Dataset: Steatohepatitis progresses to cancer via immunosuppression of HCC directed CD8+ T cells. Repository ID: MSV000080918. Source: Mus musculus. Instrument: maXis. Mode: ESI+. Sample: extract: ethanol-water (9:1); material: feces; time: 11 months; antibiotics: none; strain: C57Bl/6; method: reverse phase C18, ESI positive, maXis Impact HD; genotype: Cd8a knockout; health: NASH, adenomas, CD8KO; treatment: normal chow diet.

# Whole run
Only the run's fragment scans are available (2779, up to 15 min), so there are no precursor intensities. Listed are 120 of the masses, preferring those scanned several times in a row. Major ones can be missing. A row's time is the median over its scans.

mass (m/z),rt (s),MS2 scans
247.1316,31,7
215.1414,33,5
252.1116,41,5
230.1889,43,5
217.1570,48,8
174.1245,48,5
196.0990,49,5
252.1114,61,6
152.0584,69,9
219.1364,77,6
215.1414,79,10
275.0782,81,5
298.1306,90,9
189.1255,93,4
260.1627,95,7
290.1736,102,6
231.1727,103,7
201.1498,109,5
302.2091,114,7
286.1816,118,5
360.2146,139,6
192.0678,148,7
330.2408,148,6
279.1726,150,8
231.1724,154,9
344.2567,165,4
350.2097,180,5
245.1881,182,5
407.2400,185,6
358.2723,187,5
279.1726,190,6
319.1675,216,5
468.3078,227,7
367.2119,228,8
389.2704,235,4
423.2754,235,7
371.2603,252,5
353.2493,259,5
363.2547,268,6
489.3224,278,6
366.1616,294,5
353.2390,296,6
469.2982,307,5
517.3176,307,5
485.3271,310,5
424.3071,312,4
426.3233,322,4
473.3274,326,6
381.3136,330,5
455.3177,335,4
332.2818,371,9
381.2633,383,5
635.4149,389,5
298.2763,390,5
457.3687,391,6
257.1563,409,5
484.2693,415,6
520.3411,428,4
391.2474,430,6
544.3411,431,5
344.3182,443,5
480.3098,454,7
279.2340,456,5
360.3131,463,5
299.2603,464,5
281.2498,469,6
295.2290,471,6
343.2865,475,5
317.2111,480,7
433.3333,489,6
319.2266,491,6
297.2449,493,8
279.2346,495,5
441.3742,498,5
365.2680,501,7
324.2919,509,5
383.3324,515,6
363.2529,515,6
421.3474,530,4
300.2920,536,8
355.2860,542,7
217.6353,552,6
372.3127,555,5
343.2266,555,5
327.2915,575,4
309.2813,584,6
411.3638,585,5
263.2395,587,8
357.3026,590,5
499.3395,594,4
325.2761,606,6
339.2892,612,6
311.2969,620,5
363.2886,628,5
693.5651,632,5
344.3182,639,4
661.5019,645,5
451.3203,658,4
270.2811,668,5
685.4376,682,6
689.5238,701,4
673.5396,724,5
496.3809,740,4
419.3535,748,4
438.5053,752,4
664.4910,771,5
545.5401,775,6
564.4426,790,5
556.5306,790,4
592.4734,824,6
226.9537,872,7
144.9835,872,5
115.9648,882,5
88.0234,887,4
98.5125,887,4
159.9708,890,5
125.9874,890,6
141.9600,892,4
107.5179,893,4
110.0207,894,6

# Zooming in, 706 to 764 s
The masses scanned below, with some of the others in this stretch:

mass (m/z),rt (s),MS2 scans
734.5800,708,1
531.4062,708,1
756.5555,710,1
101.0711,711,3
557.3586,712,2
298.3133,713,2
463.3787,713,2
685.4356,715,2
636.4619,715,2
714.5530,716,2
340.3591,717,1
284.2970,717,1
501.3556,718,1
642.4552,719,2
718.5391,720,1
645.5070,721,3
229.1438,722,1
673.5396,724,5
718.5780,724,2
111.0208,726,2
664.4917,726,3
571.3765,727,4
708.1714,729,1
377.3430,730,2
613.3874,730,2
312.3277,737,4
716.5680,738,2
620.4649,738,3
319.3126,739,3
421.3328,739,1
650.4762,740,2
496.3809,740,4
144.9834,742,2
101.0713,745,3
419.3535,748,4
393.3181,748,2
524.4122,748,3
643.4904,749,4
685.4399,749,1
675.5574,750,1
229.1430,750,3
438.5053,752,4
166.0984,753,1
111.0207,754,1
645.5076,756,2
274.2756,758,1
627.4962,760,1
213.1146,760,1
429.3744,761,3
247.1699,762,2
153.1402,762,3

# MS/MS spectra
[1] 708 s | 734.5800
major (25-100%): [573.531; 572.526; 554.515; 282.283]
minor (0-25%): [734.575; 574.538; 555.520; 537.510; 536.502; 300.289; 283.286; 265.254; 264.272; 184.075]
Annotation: Likely formula C40H79NO10 ([M+H]+, ion C40H80NO10+). (p = 0.99).
Peak assignments: 184.075: C12H10NO+ | 265.254: C18H33O+ | 300.289: C18H38NO2+ | 537.510: C38H65O+ | 554.515: C34H68NO4+ | 555.520: C38H67O2+ | 572.526: C34H70NO5+ | 734.575: C40H80NO10+ (precursor)

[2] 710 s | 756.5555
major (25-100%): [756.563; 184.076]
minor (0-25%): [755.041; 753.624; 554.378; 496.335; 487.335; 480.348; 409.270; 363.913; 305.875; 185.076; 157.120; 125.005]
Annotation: phosphatidylcholine; PC 34:3; C42H78NO8P; [M+H]+. Sum composition; the individual chains are not resolved.
Peak assignments: 480.348: C24H51NO6P+ | 756.563: C42H79NO8P+ (precursor)

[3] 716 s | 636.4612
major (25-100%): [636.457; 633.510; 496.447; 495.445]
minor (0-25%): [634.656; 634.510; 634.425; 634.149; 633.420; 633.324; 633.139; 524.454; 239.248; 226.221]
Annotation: Lipid: PE 28:0 (C33H66NO8P, [M+H]+). Only the total of carbons and double bonds is known.
Peak assignments: 495.445: C31H59O4+ | 636.457: C33H67NO8P+ (precursor)

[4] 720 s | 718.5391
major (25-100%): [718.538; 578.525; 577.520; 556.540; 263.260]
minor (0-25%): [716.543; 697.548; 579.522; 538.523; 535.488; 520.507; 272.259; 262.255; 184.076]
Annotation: The ion is C39H77NO8P+. (p = 0.97).
Peak assignments: 184.076: C12H10NO+ | 262.255: C18H32N+ | 272.259: C16H34NO2+ | 538.523: C34H68NO3+ | 577.520: C37H69O4+ | 718.538: C39H77NO8P+ (precursor)

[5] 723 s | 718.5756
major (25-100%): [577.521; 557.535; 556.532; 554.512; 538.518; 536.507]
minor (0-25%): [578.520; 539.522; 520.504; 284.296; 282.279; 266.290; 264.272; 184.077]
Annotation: Candidate ion formulas, none certain: C40H81NO7P+, score 0.81. Top candidate: [M+H]+ of C40H80NO7P. Under C40H81NO7P+: assigned ions: 578.520 C36H68NO4+, 577.521 C37H69O4+, 556.532 C34H70NO4+, 536.507 C34H66NO3+, 284.296 C18H38NO+, 282.279 C18H36NO+, 264.272 C18H34N+, 184.077 C12H10NO+.

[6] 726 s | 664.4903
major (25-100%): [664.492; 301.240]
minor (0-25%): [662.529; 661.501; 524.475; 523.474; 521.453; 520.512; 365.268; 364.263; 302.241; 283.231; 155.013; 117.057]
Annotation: phosphatidylethanolamine; PE 30:0; C35H70NO8P; [M+H]+.
Peak assignments: 117.057: C5H9O3+ | 301.240: C17H33O4+ | 520.512: C34H66NO2+ | 523.474: C33H63O4+ | 664.492: C35H71NO8P+ (precursor)

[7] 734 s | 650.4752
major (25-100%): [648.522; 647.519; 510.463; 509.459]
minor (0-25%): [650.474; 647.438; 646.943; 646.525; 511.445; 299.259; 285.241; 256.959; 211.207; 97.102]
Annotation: Lipid: PE 29:0 (C34H68NO8P, [M+H]+). Only the total of carbons and double bonds is known.
Peak assignments: 97.102: C7H13+ | 211.207: C14H27O+ | 299.259: C18H35O3+ | 509.459: C32H61O4+ | 650.474: C34H69NO8P+ (precursor)

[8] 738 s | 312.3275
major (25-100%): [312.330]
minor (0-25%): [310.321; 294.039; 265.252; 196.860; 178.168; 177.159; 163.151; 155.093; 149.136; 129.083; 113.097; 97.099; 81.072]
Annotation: Ion formula probably C20H42NO+. This scan alone may not settle the call.

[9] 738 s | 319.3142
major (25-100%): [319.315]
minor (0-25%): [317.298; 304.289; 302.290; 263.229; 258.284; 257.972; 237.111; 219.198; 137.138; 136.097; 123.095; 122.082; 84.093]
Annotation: Ion formula probably C21H39N2+. This scan alone may not settle the call.

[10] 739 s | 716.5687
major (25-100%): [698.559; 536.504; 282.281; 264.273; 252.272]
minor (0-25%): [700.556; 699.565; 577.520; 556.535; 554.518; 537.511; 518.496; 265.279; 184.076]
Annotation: The ion is C40H78NO9+. (p = 1.00). Likely class: Sphingolipids.
Peak assignments: 184.076: C12H10NO+ | 252.272: C17H34N+ | 282.281: C18H36NO+ | 518.496: C34H64NO2+ | 536.504: C34H66NO3+ | 554.518: C34H68NO4+ | 556.535: C34H70NO4+ | 577.520: C37H69O4+ | 698.559: C40H76NO8+ loss of H2O

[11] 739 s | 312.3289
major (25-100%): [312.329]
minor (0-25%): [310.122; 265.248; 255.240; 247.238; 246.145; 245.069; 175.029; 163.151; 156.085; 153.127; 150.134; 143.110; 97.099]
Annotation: Ion formula probably C20H42NO+. This scan alone may not settle the call.

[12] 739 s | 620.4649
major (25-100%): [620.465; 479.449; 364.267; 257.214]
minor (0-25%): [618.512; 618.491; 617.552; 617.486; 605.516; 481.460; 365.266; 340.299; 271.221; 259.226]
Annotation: Ion formula probably C33H67NO7P+. (p = 0.75).
Peak assignments: 257.214: C15H29O3+ | 479.449: C31H59O3+ | 620.465: C33H67NO7P+ (precursor)

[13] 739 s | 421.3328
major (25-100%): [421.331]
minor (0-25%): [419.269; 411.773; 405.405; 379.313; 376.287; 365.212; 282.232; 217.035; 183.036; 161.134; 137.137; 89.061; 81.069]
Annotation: Fragments with one fitting formula: 161.134 C12H17+, 89.061 C4H9O2+. Often a marker: 89.061 (polyethylene glycol unit); isomers are possible.

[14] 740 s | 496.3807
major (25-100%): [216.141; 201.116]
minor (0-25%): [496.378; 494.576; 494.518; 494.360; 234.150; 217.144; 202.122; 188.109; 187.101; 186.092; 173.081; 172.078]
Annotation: Likely formula C32H49NO3 ([M+H]+, ion C32H50NO3+). (p = 0.79).
Peak assignments: 186.092: C12H12NO+ | 188.109: C12H14NO+ | 216.141: C14H18NO+ | 234.150: C14H20NO2+ | 496.378: C32H50NO3+ (precursor)

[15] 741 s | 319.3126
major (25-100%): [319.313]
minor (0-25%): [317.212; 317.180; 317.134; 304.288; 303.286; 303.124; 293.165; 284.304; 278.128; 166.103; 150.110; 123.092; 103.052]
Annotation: Ion formula probably C21H39N2+. This scan alone may not settle the call.

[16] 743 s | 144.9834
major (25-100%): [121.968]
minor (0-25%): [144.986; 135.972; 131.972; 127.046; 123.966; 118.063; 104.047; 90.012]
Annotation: Ion formula probably C5H2N2NaS+. This scan alone may not settle the call. Much of the strong signal is not assigned to this ion.

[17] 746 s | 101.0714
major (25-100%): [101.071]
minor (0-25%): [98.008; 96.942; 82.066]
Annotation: Ion formula probably C4H9N2O+.

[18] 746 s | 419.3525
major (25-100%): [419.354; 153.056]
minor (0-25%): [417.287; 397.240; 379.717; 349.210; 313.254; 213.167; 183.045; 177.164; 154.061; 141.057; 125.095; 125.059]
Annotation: Ion formula probably C27H47O3+. This scan alone may not settle the call. (p = 0.83).
Peak assignments: 153.056: C8H9O3+ | 419.354: C27H47O3+ (precursor)

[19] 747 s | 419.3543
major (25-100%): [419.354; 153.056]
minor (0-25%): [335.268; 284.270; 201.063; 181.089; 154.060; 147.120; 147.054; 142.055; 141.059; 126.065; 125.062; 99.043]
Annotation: Ion formula probably C27H47O3+. This scan alone may not settle the call. (p = 0.86).
Peak assignments: 153.056: C8H9O3+ | 419.354: C27H47O3+ (precursor)

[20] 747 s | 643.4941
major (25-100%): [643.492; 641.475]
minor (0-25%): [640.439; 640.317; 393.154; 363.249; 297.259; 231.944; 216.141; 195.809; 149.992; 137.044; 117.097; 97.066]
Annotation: Ion formula probably C38H68NaO6+. This scan alone may not settle the call.

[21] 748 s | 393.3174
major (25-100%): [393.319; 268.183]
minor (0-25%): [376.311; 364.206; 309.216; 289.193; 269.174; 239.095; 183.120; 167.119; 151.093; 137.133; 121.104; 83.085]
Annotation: Ion formula probably C28H41O+. This scan alone may not settle the call.

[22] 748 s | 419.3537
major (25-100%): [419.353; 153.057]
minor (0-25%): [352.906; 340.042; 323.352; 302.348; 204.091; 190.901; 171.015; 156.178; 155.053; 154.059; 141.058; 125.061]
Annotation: Ion formula probably C27H47O3+. This scan alone may not settle the call.

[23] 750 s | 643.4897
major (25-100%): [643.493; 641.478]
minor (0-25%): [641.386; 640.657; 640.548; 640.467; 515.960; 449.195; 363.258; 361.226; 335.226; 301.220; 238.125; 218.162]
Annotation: Ion formula probably C38H68NaO6+. This scan alone may not settle the call.

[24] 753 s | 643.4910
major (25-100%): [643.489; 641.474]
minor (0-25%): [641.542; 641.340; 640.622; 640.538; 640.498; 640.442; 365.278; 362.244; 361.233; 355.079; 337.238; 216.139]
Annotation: Ion formula probably C38H68NaO6+. This scan alone may not settle the call.

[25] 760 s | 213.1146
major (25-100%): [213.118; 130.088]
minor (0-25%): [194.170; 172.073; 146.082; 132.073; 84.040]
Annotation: No confident match or formula.

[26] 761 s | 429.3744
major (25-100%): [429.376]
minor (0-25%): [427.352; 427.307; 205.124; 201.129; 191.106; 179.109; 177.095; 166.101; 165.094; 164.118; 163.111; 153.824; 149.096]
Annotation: The ion is C29H49O2+.

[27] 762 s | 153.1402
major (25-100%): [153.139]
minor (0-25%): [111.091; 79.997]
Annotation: Ion formula probably C9H17N2+. This scan alone may not settle the call.

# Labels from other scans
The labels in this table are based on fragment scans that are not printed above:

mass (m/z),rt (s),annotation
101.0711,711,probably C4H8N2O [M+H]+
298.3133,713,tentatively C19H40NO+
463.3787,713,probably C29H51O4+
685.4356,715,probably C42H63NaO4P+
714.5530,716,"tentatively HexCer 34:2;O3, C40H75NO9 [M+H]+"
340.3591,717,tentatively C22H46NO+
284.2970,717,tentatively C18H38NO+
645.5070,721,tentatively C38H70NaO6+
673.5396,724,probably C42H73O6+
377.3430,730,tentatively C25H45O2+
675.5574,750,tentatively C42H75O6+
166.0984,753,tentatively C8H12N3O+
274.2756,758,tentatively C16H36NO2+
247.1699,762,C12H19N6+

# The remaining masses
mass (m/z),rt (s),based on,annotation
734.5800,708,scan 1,probably C40H79NO10 [M+H]+
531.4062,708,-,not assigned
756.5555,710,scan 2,"PC 34:3, C42H78NO8P [M+H]+"
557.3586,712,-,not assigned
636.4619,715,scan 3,"PE 28:0, C33H66NO8P [M+H]+"
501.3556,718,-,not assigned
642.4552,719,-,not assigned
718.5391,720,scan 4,C39H77NO8P+
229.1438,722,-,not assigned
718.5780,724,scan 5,not assigned
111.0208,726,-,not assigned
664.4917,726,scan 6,"PE 30:0, C35H70NO8P [M+H]+"
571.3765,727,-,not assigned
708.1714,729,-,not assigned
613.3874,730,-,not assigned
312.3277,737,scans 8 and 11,tentatively C20H42NO+
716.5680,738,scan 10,C40H78NO9+
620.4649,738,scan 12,tentatively C33H67NO7P+
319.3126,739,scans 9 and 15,tentatively C21H39N2+
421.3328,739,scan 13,not assigned
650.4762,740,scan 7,"PE 29:0, C34H68NO8P [M+H]+"
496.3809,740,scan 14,probably C32H49NO3 [M+H]+
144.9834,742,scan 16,tentatively C5H2N2NaS+ (the spectrum may be mixed)
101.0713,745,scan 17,tentatively C4H9N2O+
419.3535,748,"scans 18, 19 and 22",tentatively C27H47O3+
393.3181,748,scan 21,tentatively C28H41O+
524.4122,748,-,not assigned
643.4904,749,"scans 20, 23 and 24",tentatively C38H68NaO6+
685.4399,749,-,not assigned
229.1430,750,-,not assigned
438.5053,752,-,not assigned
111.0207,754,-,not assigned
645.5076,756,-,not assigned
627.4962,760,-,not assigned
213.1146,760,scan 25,not assigned
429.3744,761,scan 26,probably C29H49O2+
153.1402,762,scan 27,tentatively C9H17N2+